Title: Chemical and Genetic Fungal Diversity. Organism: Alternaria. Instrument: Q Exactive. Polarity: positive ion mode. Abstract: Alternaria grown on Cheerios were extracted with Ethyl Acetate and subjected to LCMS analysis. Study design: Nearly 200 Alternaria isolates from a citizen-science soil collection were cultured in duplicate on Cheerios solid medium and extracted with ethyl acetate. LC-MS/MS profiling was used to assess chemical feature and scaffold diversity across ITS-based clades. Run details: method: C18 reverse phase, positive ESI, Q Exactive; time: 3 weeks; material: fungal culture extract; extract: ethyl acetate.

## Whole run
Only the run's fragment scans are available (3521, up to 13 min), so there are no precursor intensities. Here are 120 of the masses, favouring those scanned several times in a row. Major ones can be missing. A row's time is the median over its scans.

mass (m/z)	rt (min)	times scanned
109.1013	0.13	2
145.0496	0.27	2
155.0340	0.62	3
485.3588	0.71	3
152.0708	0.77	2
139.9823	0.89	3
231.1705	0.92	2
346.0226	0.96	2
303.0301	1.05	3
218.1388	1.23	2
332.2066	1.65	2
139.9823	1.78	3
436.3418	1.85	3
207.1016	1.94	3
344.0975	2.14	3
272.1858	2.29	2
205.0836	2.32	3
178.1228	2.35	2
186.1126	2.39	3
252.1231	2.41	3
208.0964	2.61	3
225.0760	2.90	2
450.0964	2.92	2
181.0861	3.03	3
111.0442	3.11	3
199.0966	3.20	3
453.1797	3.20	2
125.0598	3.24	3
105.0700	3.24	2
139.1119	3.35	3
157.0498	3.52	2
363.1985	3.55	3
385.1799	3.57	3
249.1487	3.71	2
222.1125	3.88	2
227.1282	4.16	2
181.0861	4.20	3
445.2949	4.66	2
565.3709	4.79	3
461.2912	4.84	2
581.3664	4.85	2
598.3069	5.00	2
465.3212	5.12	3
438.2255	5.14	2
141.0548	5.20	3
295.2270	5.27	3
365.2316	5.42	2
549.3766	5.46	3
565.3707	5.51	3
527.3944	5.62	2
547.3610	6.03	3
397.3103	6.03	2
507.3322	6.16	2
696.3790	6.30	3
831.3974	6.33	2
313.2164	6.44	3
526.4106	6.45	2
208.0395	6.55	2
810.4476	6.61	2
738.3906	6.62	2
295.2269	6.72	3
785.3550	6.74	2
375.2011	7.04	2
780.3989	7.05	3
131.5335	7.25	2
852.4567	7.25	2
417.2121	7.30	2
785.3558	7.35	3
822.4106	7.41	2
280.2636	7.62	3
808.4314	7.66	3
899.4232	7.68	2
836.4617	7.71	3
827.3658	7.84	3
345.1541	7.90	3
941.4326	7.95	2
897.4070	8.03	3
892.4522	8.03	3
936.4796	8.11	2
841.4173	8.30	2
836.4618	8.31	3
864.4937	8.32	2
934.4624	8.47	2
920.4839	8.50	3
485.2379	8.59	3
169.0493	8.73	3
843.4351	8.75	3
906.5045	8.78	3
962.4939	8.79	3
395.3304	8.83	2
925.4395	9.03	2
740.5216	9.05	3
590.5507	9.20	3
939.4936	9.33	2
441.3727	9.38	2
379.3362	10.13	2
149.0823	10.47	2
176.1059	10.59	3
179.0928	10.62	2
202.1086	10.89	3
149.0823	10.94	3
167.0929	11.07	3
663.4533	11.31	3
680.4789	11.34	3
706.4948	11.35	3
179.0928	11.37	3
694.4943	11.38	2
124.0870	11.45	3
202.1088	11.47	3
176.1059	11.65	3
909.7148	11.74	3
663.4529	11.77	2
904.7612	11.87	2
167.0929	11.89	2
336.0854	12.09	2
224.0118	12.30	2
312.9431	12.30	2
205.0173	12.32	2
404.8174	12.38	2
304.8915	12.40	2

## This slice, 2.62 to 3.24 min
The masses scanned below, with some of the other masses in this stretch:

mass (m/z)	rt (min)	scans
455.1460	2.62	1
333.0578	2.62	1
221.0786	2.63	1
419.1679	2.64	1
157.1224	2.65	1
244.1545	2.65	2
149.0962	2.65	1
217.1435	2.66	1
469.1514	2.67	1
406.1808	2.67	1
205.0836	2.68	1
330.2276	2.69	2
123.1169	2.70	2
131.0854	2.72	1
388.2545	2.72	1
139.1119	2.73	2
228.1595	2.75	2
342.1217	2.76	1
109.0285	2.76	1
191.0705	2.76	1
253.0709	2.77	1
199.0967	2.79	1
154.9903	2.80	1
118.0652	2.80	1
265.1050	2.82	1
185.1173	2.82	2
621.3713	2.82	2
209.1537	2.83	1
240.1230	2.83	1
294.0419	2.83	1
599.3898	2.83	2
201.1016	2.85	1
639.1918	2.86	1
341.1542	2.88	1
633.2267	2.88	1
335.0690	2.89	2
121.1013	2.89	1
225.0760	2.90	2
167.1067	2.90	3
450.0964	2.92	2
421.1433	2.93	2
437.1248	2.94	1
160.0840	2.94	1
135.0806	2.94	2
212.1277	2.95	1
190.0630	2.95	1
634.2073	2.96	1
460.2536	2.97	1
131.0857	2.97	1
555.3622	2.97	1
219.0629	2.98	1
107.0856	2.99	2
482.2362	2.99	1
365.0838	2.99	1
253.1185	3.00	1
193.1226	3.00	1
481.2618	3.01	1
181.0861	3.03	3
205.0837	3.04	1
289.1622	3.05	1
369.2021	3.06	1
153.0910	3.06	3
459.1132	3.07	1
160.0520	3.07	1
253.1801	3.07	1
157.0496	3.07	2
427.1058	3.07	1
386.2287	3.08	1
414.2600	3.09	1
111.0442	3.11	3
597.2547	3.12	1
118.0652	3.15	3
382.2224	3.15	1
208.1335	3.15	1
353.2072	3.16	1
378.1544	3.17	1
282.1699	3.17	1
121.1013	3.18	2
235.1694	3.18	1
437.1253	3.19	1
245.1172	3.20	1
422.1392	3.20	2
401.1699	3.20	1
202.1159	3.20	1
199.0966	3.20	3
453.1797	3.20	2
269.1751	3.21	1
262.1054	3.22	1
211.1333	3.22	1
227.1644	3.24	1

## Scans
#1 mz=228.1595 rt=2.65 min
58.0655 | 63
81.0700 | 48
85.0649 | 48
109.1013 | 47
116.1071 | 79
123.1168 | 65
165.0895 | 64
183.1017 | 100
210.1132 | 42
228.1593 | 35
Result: Ion formula C12H22NO3+; adduct and structure open. Confidence 1.00.
Fragment ions:
- 81.0700 C6H9+
- 85.0649 C5H9O+
- 109.1013 C8H13+
- 123.1168 C9H15+
- 183.1017 C10H15O3+ loss of C2H7N
- 228.1593 precursor

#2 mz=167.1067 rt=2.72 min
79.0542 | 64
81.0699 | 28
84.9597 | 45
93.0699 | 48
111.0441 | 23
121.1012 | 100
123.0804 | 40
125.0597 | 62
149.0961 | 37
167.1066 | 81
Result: Ion formula C10H15O2+; adduct and structure open. Confidence 1.00.
Fragment ions:
- 79.0542 C6H7+ loss of C4H8O2
- 81.0699 C6H9+ loss of C4H6O2
- 93.0699 C7H9+ loss of C3H6O2
- 111.0441 C6H7O2+ loss of C4H8
- 121.1012 C9H13+ loss of CH2O2
- 123.0804 C8H11O+ loss of C2H4O
- 125.0597 C7H9O2+ loss of C3H6
- 149.0961 C10H13O+ loss of H2O
- 167.1066 precursor

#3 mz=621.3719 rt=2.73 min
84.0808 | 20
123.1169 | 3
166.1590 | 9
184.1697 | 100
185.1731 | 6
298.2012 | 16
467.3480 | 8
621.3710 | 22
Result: Fragments with one fitting formula: 166.1590 C11H20N+, 84.0808 C5H10N+. Possible markers: 84.0808 (lysine or pipecolate immonium). No confident formula. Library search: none.

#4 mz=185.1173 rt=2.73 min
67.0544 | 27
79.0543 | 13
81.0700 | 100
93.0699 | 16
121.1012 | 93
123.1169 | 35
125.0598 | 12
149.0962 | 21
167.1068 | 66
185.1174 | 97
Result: Ion formula C10H17O3+; adduct and structure open. Confidence 1.00.
Fragment ions:
- 67.0544 C5H7+
- 79.0543 C6H7+
- 81.0700 C6H9+
- 93.0699 C7H9+ loss of C3H8O3
- 121.1012 C9H13+ loss of CH2O2 + H2O
- 123.1169 C9H15+ loss of CH2O3
- 125.0598 C7H9O2+ loss of C3H8O
- 149.0962 C10H13O+ loss of 2 H2O
- 167.1068 C10H15O2+ loss of H2O
- 185.1174 precursor

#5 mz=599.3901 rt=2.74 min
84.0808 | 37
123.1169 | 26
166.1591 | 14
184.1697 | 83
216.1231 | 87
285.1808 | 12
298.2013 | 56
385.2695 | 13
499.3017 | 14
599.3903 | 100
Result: Best ion formula, uncertain: C31H55N2O9+. Confidence 0.67.
Fragment ions:
- 84.0808 C5H10N+
- 123.1169 C9H15+
- 166.1591 C11H20N+
- 184.1697 C11H22NO+
- 216.1231 C10H18NO4+
- 285.1808 C14H25N2O4+
- 298.2013 C16H28NO4+
- 385.2695 C20H37N2O5+
- 499.3017 C25H43N2O8+
- 599.3903 precursor

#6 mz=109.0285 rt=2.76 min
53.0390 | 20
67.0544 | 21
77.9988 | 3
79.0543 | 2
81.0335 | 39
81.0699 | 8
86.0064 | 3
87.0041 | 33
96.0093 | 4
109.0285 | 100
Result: [M+H-H2O]+ of C6H6O3; a weak lead is 5-Hydroxymethyl-2-furancarboxaldehyde, O=Cc1ccc(CO)o1 or something close to it.

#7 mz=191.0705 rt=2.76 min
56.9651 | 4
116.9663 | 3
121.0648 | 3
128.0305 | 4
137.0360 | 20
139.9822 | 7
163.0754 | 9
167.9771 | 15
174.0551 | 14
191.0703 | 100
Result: Probably not a sample metabolite as such: calcium adduct ion, CaC5H15N2O3+. Confidence 0.53.

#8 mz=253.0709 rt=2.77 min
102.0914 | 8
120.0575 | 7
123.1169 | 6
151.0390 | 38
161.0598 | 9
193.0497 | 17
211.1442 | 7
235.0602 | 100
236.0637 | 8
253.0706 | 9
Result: C12H13O6+; most likely C12H12O6 as [M+H]+. No structure assigned. Confidence 0.97.
Possible structures for C12H12O6 [M+H]+ (probability):
- Cc1cc(O)cc2c1C(=O)CC(O)(CC(=O)O)O2 (in silico) 0.10
- 5-(2,4-dihydroxy-6-methylphenyl)-3,5-dioxopentanoic acid, Cc1cc(O)cc(O)c1C(=O)CC(=O)CC(=O)O 0.06
- CC1(O)CC(=O)c2c(CC(=O)O)cc(O)cc2O1 (in silico) 0.06
- other 0.78
Fragment ions:
- 151.0390 C8H7O3+
- 161.0598 C10H9O2+ loss of C2H4O4
- 193.0497 C10H9O4+ loss of C2H4O2
- 235.0602 C12H11O5+ loss of H2O
- 253.0706 precursor

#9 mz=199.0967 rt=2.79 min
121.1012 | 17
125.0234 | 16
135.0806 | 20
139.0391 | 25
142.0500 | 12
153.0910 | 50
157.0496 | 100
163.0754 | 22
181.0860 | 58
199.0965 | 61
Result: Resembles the [M+H]+ spectrum of Frequentin (CCCC=CC=CC1CC(O)C(O)C(=O)C1C=O, m/z 253.1434); the precursor differs by -C4H6. Formula C10H14O4, [M+H]+. The scaffold is a hypothesis.
Fragment ions:
- 121.1012 C9H13+ loss of CH2O4
- 135.0806 C9H11O+ loss of CH2O2 + H2O
- 139.0391 C7H7O3+ loss of C3H8O
- 153.0910 C9H13O2+ loss of CH2O2
- 157.0496 C7H9O4+ loss of C3H6
- 163.0754 C10H11O2+ loss of 2 H2O
- 181.0860 C10H13O3+ loss of H2O
- 199.0965 precursor

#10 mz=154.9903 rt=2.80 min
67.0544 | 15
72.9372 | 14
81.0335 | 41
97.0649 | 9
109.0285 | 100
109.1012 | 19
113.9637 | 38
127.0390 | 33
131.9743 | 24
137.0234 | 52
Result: Probably not a sample metabolite as such: iron adduct ion, FeC4H7N2O+. Confidence 0.93.

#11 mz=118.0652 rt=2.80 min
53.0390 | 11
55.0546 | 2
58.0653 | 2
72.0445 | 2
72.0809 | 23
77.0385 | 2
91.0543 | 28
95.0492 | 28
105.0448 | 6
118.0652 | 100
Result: Best ion formula, uncertain: C8H8N+.

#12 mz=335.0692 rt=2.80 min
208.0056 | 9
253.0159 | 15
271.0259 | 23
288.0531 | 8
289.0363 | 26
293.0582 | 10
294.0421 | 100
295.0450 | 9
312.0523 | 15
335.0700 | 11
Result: Probably not a sample metabolite as such: iron adduct ion, FeC14H19N2O4+. Confidence 0.66.

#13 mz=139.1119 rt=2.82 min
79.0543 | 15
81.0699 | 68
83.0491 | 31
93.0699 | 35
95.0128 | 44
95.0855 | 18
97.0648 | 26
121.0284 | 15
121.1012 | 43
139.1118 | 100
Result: Ion formula C9H15O+; adduct and structure open. Confidence 1.00.
Fragment ions:
- 79.0543 C6H7+ loss of C3H8O
- 81.0699 C6H9+ loss of C3H6O
- 83.0491 C5H7O+ loss of C4H8
- 93.0699 C7H9+ loss of C2H6O
- 95.0855 C7H11+ loss of C2H4O
- 97.0648 C6H9O+ loss of C3H6
- 121.1012 C9H13+ loss of H2O
- 139.1118 precursor

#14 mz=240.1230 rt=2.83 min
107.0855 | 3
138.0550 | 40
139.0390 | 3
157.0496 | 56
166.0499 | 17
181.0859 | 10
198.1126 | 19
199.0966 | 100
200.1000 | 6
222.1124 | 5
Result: Ion formula C12H18NO4+; adduct and structure open. Confidence 1.00.
Fragment ions:
- 138.0550 C7H8NO2+
- 157.0496 C7H9O4+ loss of C5H9N
- 166.0499 C8H8NO3+ loss of C4H10O
- 181.0859 C10H13O3+ loss of C2H5NO
- 198.1126 C10H16NO3+ loss of C2H2O
- 199.0966 C10H15O4+ loss of C2H3N
- 222.1124 C12H16NO3+ loss of H2O

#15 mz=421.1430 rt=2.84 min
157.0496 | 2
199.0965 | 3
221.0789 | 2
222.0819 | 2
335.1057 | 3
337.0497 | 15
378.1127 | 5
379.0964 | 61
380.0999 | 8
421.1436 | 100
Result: Neutral losses: C3H6 to 379.0964. Formula candidates: C20H25N2O6S+, score 0.71. Top candidate: [M+H]+ of C20H24N2O6S. Assuming C20H25N2O6S+: peaks explained: 379.0964 C17H19N2O6S+, 337.0497 C14H13N2O6S+, 335.1057 C16H19N2O4S+, 199.0965 C10H15O4+. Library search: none.

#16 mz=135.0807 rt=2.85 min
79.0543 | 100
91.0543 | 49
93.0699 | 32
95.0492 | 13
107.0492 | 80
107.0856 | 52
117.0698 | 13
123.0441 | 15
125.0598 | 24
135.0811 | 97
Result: Ion formula C9H11O+; adduct and structure open. Confidence 1.00.
Fragment ions:
- 79.0543 C6H7+ loss of C3H4O
- 91.0543 C7H7+ loss of C2H4O
- 93.0699 C7H9+ loss of C2H2O
- 95.0492 C6H7O+ loss of C3H4
- 107.0492 C7H7O+ loss of C2H4
- 107.0856 C8H11+ loss of CO
- 117.0698 C9H9+ loss of H2O
- 135.0811 precursor

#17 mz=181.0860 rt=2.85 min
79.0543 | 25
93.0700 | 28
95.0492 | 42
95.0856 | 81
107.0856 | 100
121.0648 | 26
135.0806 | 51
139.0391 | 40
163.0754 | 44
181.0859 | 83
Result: Ion formula C10H13O3+; adduct and structure open. Confidence 1.00.
Fragment ions:
- 79.0543 C6H7+
- 93.0700 C7H9+ loss of C3H4O3
- 95.0492 C6H7O+ loss of C4H6O2
- 95.0856 C7H11+ loss of C3H2O3
- 107.0856 C8H11+ loss of C2H2O3
- 121.0648 C8H9O+ loss of C2H4O2
- 135.0806 C9H11O+ loss of CH2O2
- 139.0391 C7H7O3+ loss of C3H6
- 163.0754 C10H11O2+ loss of H2O
- 181.0859 precursor

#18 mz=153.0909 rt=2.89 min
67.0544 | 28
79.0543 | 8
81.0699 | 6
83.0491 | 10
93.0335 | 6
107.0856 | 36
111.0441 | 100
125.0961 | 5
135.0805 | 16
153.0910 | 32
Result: Ion formula C9H13O2+; adduct and structure open. May be an in-source fragment. Confidence 1.00.
Fragment ions:
- 67.0544 C5H7+ loss of C4H6O2
- 79.0543 C6H7+ loss of C3H6O2
- 81.0699 C6H9+ loss of C3H4O2
- 83.0491 C5H7O+ loss of C4H6O
- 93.0335 C6H5O+ loss of C3H8O
- 107.0856 C8H11+ loss of CH2O2
- 111.0441 C6H7O2+ loss of C3H6
- 125.0961 C8H13O+ loss of CO
- 135.0805 C9H11O+ loss of H2O
- 153.0910 precursor

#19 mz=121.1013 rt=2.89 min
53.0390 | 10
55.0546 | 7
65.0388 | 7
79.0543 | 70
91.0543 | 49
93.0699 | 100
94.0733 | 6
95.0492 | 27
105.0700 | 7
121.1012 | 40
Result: Ion formula C9H13+; adduct and structure open. Confidence 1.00.
Fragment ions:
- 53.0390 C4H5+ loss of C5H8
- 55.0546 C4H7+ loss of C5H6
- 65.0388 C5H5+ loss of C4H8
- 79.0543 C6H7+ loss of C3H6
- 91.0543 C7H7+ loss of C2H6
- 93.0699 C7H9+ loss of C2H4
- 105.0700 C8H9+ loss of CH4
- 121.1012 precursor

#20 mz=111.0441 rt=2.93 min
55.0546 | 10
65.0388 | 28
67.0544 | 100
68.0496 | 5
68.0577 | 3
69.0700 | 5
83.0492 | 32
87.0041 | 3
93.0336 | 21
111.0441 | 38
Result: Ion formula C6H7O2+; adduct and structure open. Confidence 1.00.
Fragment ions:
- 55.0546 C4H7+ loss of C2O2
- 65.0388 C5H5+ loss of CH2O2
- 67.0544 C5H7+ loss of CO2
- 83.0492 C5H7O+ loss of CO
- 93.0336 C6H5O+ loss of H2O
- 111.0441 precursor

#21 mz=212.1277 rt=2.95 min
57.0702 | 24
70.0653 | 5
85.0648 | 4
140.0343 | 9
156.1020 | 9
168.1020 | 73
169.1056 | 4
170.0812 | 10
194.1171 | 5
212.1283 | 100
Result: Ion formula C11H18NO3+; adduct and structure open. Confidence 0.99.
Fragment ions:
- 57.0702 C4H9+
- 70.0653 C4H8N+
- 85.0648 C5H9O+
- 140.0343 C6H6NO3+ loss of C5H12
- 156.1020 C8H14NO2+ loss of C3H4O
- 168.1020 C9H14NO2+ loss of C2H4O
- 170.0812 C8H12NO3+ loss of C3H6
- 194.1171 C11H16NO2+ loss of H2O
- 212.1283 precursor

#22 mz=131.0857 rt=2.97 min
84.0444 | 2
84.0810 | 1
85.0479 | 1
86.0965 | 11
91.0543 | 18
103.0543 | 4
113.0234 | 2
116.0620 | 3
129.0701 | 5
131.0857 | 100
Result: Neutral losses: C2H4 to 103.0543. Fragments with one fitting formula: 129.0701 C10H9+, 103.0543 C8H7+, 91.0543 C7H7+. Possible markers: 91.0543 (benzyl or tropylium). No confident formula. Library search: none.

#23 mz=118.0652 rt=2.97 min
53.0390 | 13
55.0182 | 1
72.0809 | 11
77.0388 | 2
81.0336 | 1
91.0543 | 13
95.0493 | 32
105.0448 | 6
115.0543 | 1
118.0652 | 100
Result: Ion formula C8H8N+; adduct and structure open.

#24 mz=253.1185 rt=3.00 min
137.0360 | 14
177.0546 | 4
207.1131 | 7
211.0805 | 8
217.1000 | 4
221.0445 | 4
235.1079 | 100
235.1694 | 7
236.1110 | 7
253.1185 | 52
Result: C12H17N2O4+; most likely C12H16N2O4 as [M+H]+. No structure assigned. Confidence 0.94.
Possible structures for C12H16N2O4 [M+H]+ (probability):
- 3-ethyl-2,5-pyrazinedipropanoic acid, CCc1nc(CCC(=O)O)cnc1CCC(=O)O 0.18
- other 0.82
Fragment ions:
- 207.1131 C11H15N2O2+ loss of CH2O2
- 235.1079 C12H15N2O3+ loss of H2O
- 253.1185 precursor

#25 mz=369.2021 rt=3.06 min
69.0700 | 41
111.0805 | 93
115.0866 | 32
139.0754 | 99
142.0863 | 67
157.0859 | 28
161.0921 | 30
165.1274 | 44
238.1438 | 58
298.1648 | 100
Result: Ion formula C18H29N2O6+; adduct and structure open. Confidence 0.94.
Fragment ions:
- 69.0700 C5H9+
- 111.0805 C7H11O+
- 115.0866 C5H11N2O+
- 139.0754 C8H11O2+
- 142.0863 C7H12NO2+
- 157.0859 C8H13O3+
- 161.0921 C6H13N2O3+
- 165.1274 C11H17O+
- 238.1438 C13H20NO3+
- 298.1648 C15H24NO5+ loss of C3H5NO

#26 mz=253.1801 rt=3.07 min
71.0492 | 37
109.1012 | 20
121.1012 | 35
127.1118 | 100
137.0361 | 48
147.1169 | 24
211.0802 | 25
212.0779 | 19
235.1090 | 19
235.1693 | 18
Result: Ion formula C15H25O3+; adduct and structure open. Confidence 0.99.
Possible structures for C15H24O3 [M+H]+ (probability):
- Colletoic acid, CC1=CCC2(CC1O)C(C(=O)O)CCC2C(C)C 0.10
- other 0.90
Fragment ions:
- 71.0492 C4H7O+
- 109.1012 C8H13+
- 121.1012 C9H13+
- 127.1118 C8H15O+
- 147.1169 C11H15+
- 235.1693 C15H23O2+ loss of H2O

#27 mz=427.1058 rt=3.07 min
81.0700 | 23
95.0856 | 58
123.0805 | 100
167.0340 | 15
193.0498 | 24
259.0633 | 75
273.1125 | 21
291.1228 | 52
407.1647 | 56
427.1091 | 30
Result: C19H23O9S+; most likely C19H22O9S as [M+H]+. No structure assigned. Confidence 0.97.
Possible structures for C19H22O9S [M+H]+ (probability):
- CC1CCCC(S(=O)CC(=O)C(=O)O)CC(=O)c2c(O)cc(O)cc2CC(=O)O1 (in silico) 0.07
- Cyclosulfoxicurvularin, CC1CCCC2C(C(=O)c3c(O)cc(O)cc3CC(=O)O1)C(O)(C(=O)O)C[S+]2[O-] 0.05
- other 0.88
Fragment ions:
- 81.0700 C6H9+
- 95.0856 C7H11+
- 123.0805 C8H11O+
- 167.0340 C8H7O4+
- 193.0498 C10H9O4+
- 259.0633 C11H15O5S+
- 273.1125 C16H17O4+
- 291.1228 C16H19O5+
- 427.1091 precursor

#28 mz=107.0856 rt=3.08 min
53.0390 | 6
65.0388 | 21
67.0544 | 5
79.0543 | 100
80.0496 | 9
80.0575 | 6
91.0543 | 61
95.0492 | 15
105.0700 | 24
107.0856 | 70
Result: Ion formula C8H11+; adduct and structure open. Confidence 1.00.
Fragment ions:
- 53.0390 C4H5+ loss of C4H6
- 65.0388 C5H5+ loss of C3H6
- 67.0544 C5H7+ loss of C3H4
- 79.0543 C6H7+ loss of C2H4
- 91.0543 C7H7+ loss of CH4
- 107.0856 precursor

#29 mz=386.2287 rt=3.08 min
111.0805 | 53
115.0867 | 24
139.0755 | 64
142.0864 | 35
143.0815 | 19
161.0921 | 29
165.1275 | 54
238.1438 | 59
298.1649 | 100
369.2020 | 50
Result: Ion formula C18H32N3O6+; adduct and structure open. Confidence 0.94.
Fragment ions:
- 111.0805 C7H11O+
- 115.0867 C5H11N2O+
- 139.0755 C8H11O2+
- 142.0864 C7H12NO2+
- 143.0815 C6H11N2O2+
- 161.0921 C6H13N2O3+
- 165.1275 C11H17O+
- 238.1438 C13H20NO3+
- 298.1649 C15H24NO5+ loss of C3H8N2O
- 369.2020 C18H29N2O6+ loss of NH3

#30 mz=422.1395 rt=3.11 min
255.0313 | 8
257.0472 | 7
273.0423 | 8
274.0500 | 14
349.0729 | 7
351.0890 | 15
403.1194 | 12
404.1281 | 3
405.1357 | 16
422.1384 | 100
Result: Probably not a sample metabolite as such: iron adduct ion, FeC17H33NO5Cl+. Confidence 0.76.

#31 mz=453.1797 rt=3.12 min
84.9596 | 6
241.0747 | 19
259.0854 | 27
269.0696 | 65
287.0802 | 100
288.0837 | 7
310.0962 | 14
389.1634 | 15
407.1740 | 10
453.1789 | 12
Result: Neutral losses: CH2O2 to 407.1740, CH2O2 + H2O to 389.1634. No confident formula. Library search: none.

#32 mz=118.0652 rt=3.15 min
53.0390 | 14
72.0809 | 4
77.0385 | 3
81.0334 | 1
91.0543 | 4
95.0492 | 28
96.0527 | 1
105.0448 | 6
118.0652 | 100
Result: Ion formula C8H8N+; adduct and structure open.

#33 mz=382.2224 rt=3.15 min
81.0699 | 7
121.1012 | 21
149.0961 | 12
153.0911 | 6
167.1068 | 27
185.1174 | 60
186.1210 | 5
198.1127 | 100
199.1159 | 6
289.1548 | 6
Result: Ion formula C20H32NO6+; adduct and structure open. Confidence 0.96.
Fragment ions:
- 81.0699 C6H9+
- 121.1012 C9H13+
- 149.0961 C10H13O+
- 153.0911 C9H13O2+
- 167.1068 C10H15O2+
- 185.1174 C10H17O3+
- 198.1127 C10H16NO3+

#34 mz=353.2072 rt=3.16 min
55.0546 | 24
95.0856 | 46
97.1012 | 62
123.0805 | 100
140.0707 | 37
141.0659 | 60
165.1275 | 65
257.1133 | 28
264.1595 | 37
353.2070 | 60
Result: Ion formula C18H29N2O5+; adduct and structure open. Confidence 0.93.
Fragment ions:
- 55.0546 C4H7+
- 95.0856 C7H11+
- 97.1012 C7H13+
- 123.0805 C8H11O+
- 140.0707 C7H10NO2+
- 141.0659 C6H9N2O2+
- 165.1275 C11H17O+
- 257.1133 C11H17N2O5+ loss of C7H12
- 264.1595 C15H22NO3+ loss of C3H7NO2
- 353.2070 precursor

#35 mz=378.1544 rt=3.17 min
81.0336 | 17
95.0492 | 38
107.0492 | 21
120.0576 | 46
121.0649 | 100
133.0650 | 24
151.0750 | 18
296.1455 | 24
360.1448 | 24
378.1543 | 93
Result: Best ion formula, uncertain: C19H24NO7+. Confidence 0.85.
Fragment ions:
- 81.0336 C5H5O+
- 95.0492 C6H7O+
- 107.0492 C7H7O+
- 120.0576 C8H8O+•
- 121.0649 C8H9O+
- 133.0650 C9H9O+
- 151.0750 C9H11O2+
- 360.1448 C19H22NO6+ loss of H2O
- 378.1543 precursor

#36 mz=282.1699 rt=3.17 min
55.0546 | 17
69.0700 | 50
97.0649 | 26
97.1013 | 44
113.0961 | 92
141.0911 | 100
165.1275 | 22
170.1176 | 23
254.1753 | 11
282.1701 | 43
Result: Ion formula C15H24NO4+; adduct and structure open. Confidence 0.99.
Fragment ions:
- 55.0546 C4H7+
- 69.0700 C5H9+
- 97.0649 C6H9O+
- 97.1013 C7H13+
- 113.0961 C7H13O+
- 141.0911 C8H13O2+
- 165.1275 C11H17O+
- 170.1176 C9H16NO2+
- 254.1753 C14H24NO3+ loss of CO
- 282.1701 precursor

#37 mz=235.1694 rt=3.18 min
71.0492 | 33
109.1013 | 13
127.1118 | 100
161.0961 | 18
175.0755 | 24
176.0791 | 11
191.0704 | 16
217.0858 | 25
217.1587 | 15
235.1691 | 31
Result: Ion formula C15H23O2+; adduct and structure open. Confidence 1.00.
Fragment ions:
- 71.0492 C4H7O+
- 109.1013 C8H13+
- 127.1118 C8H15O+
- 161.0961 C11H13O+ loss of C4H10O
- 217.1587 C15H21O+ loss of H2O
- 235.1691 precursor

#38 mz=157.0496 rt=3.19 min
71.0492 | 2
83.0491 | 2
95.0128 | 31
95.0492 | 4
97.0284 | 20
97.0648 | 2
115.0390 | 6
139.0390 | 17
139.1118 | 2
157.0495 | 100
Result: Ion formula C7H9O4+; adduct and structure open. Confidence 1.00.
Fragment ions:
- 71.0492 C4H7O+ loss of C3H2O3
- 83.0491 C5H7O+ loss of C2H2O3
- 95.0128 C5H3O2+ loss of C2H6O2
- 95.0492 C6H7O+ loss of CH2O3
- 97.0284 C5H5O2+ loss of C2H4O2
- 115.0390 C5H7O3+ loss of C2H2O
- 139.0390 C7H7O3+ loss of H2O
- 157.0495 precursor

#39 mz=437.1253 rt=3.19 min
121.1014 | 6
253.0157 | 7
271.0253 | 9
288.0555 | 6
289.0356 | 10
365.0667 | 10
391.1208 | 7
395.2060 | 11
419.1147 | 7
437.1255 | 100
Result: Neutral losses: H2O to 419.1147, CH2O2 to 391.1208. Fragments with one fitting formula: 121.1014 C9H13+. No confident formula. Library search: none.

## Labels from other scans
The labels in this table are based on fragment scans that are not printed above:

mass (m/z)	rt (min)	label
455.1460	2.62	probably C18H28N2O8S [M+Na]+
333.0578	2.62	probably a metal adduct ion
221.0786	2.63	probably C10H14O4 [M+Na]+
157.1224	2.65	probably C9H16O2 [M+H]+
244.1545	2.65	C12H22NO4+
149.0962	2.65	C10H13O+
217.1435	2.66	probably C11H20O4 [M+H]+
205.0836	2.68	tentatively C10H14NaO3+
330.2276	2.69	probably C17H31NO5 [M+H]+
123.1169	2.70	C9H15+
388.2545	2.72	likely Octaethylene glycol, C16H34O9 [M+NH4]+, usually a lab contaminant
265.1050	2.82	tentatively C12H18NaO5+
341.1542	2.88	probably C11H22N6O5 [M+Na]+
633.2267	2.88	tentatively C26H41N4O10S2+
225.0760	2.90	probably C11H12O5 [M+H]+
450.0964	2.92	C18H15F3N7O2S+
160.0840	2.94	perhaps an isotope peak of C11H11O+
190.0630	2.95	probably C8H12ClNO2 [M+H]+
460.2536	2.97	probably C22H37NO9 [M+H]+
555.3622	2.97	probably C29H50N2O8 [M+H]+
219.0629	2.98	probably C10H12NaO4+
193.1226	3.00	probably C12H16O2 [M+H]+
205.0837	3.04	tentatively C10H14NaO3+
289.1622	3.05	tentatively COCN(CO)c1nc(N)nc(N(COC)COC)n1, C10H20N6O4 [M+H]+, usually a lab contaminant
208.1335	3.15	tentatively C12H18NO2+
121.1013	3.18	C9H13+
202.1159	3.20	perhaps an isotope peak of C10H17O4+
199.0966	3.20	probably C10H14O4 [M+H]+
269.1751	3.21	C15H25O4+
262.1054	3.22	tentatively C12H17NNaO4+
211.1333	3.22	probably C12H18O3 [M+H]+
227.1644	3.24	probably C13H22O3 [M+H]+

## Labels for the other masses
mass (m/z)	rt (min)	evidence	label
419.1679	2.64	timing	probably [2M+Na]+ of the molecule that gives 221.0786 (C10H14O4)
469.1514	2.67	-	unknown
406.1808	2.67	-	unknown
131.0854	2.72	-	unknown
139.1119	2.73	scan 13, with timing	probably [M+H-H2O]+ of the molecule that gives 157.1224 (C9H16O2)
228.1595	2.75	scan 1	C12H22NO3+
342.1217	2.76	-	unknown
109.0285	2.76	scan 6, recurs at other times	tentatively 5-Hydroxymethyl-2-furancarboxaldehyde or an isomer, C6H6O3 [M+H-H2O]+ (perhaps background, or a peak's tail)
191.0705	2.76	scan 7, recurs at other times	probably a calcium adduct ion (perhaps background, or a peak's tail)
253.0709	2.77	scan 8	probably C12H12O6 [M+H]+
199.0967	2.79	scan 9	probably C10H14O4 [M+H]+
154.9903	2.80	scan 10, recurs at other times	probably an iron adduct ion (perhaps background, or a peak's tail)
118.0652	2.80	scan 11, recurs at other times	tentatively C8H8N+ (perhaps background, or a peak's tail)
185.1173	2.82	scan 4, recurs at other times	C10H17O3+ (perhaps background, or a peak's tail)
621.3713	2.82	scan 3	unknown
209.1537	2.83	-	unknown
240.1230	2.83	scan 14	C12H18NO4+
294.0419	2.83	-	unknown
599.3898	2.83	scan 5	tentatively C31H55N2O9+
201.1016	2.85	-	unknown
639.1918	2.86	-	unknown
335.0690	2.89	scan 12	probably an iron adduct ion
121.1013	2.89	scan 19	C9H13+
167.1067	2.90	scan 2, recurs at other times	C10H15O2+ (perhaps background, or a peak's tail)
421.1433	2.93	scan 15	unknown
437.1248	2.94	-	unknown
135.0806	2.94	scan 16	C9H11O+
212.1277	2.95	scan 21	C11H18NO3+
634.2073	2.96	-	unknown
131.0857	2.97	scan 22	unknown
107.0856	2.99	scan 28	C8H11+
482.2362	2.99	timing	probably [M+Na]+ of the molecule that gives 460.2536 (C22H37NO9)
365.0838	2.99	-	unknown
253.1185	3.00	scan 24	probably C12H16N2O4 [M+H]+
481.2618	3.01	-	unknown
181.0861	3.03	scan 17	C10H13O3+
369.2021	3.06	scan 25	C18H29N2O6+
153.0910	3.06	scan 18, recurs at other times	C9H13O2+ (perhaps background, or a peak's tail)
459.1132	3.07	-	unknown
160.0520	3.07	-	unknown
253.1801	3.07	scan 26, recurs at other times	C15H25O3+ (perhaps background, or a peak's tail)
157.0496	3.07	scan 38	C7H9O4+
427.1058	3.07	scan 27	probably C19H22O9S [M+H]+
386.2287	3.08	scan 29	C18H32N3O6+
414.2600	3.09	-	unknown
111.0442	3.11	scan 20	C6H7O2+
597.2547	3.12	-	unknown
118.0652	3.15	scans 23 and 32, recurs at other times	probably C8H8N+ (perhaps background, or a peak's tail)
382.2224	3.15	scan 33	C20H32NO6+
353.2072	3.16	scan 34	C18H29N2O5+
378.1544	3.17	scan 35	tentatively C19H24NO7+
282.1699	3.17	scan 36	C15H24NO4+
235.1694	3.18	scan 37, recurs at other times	C15H23O2+ (perhaps background, or a peak's tail)
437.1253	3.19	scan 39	unknown
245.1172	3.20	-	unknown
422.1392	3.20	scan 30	probably an iron adduct ion
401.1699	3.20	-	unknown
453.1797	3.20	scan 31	unknown

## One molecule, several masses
- At 2.63 min, 2 masses probably come from one molecule, C10H14O4: 221.0786 [M+Na]+ and 419.1679 [2M+Na]+.
- At 2.65 min, 2 masses probably come from one molecule, C9H16O2: 157.1224 [M+H]+ and 139.1119 [M+H-H2O]+.
- At 2.97 min, 2 masses probably come from one molecule, C22H37NO9: 460.2536 [M+H]+ and 482.2362 [M+Na]+.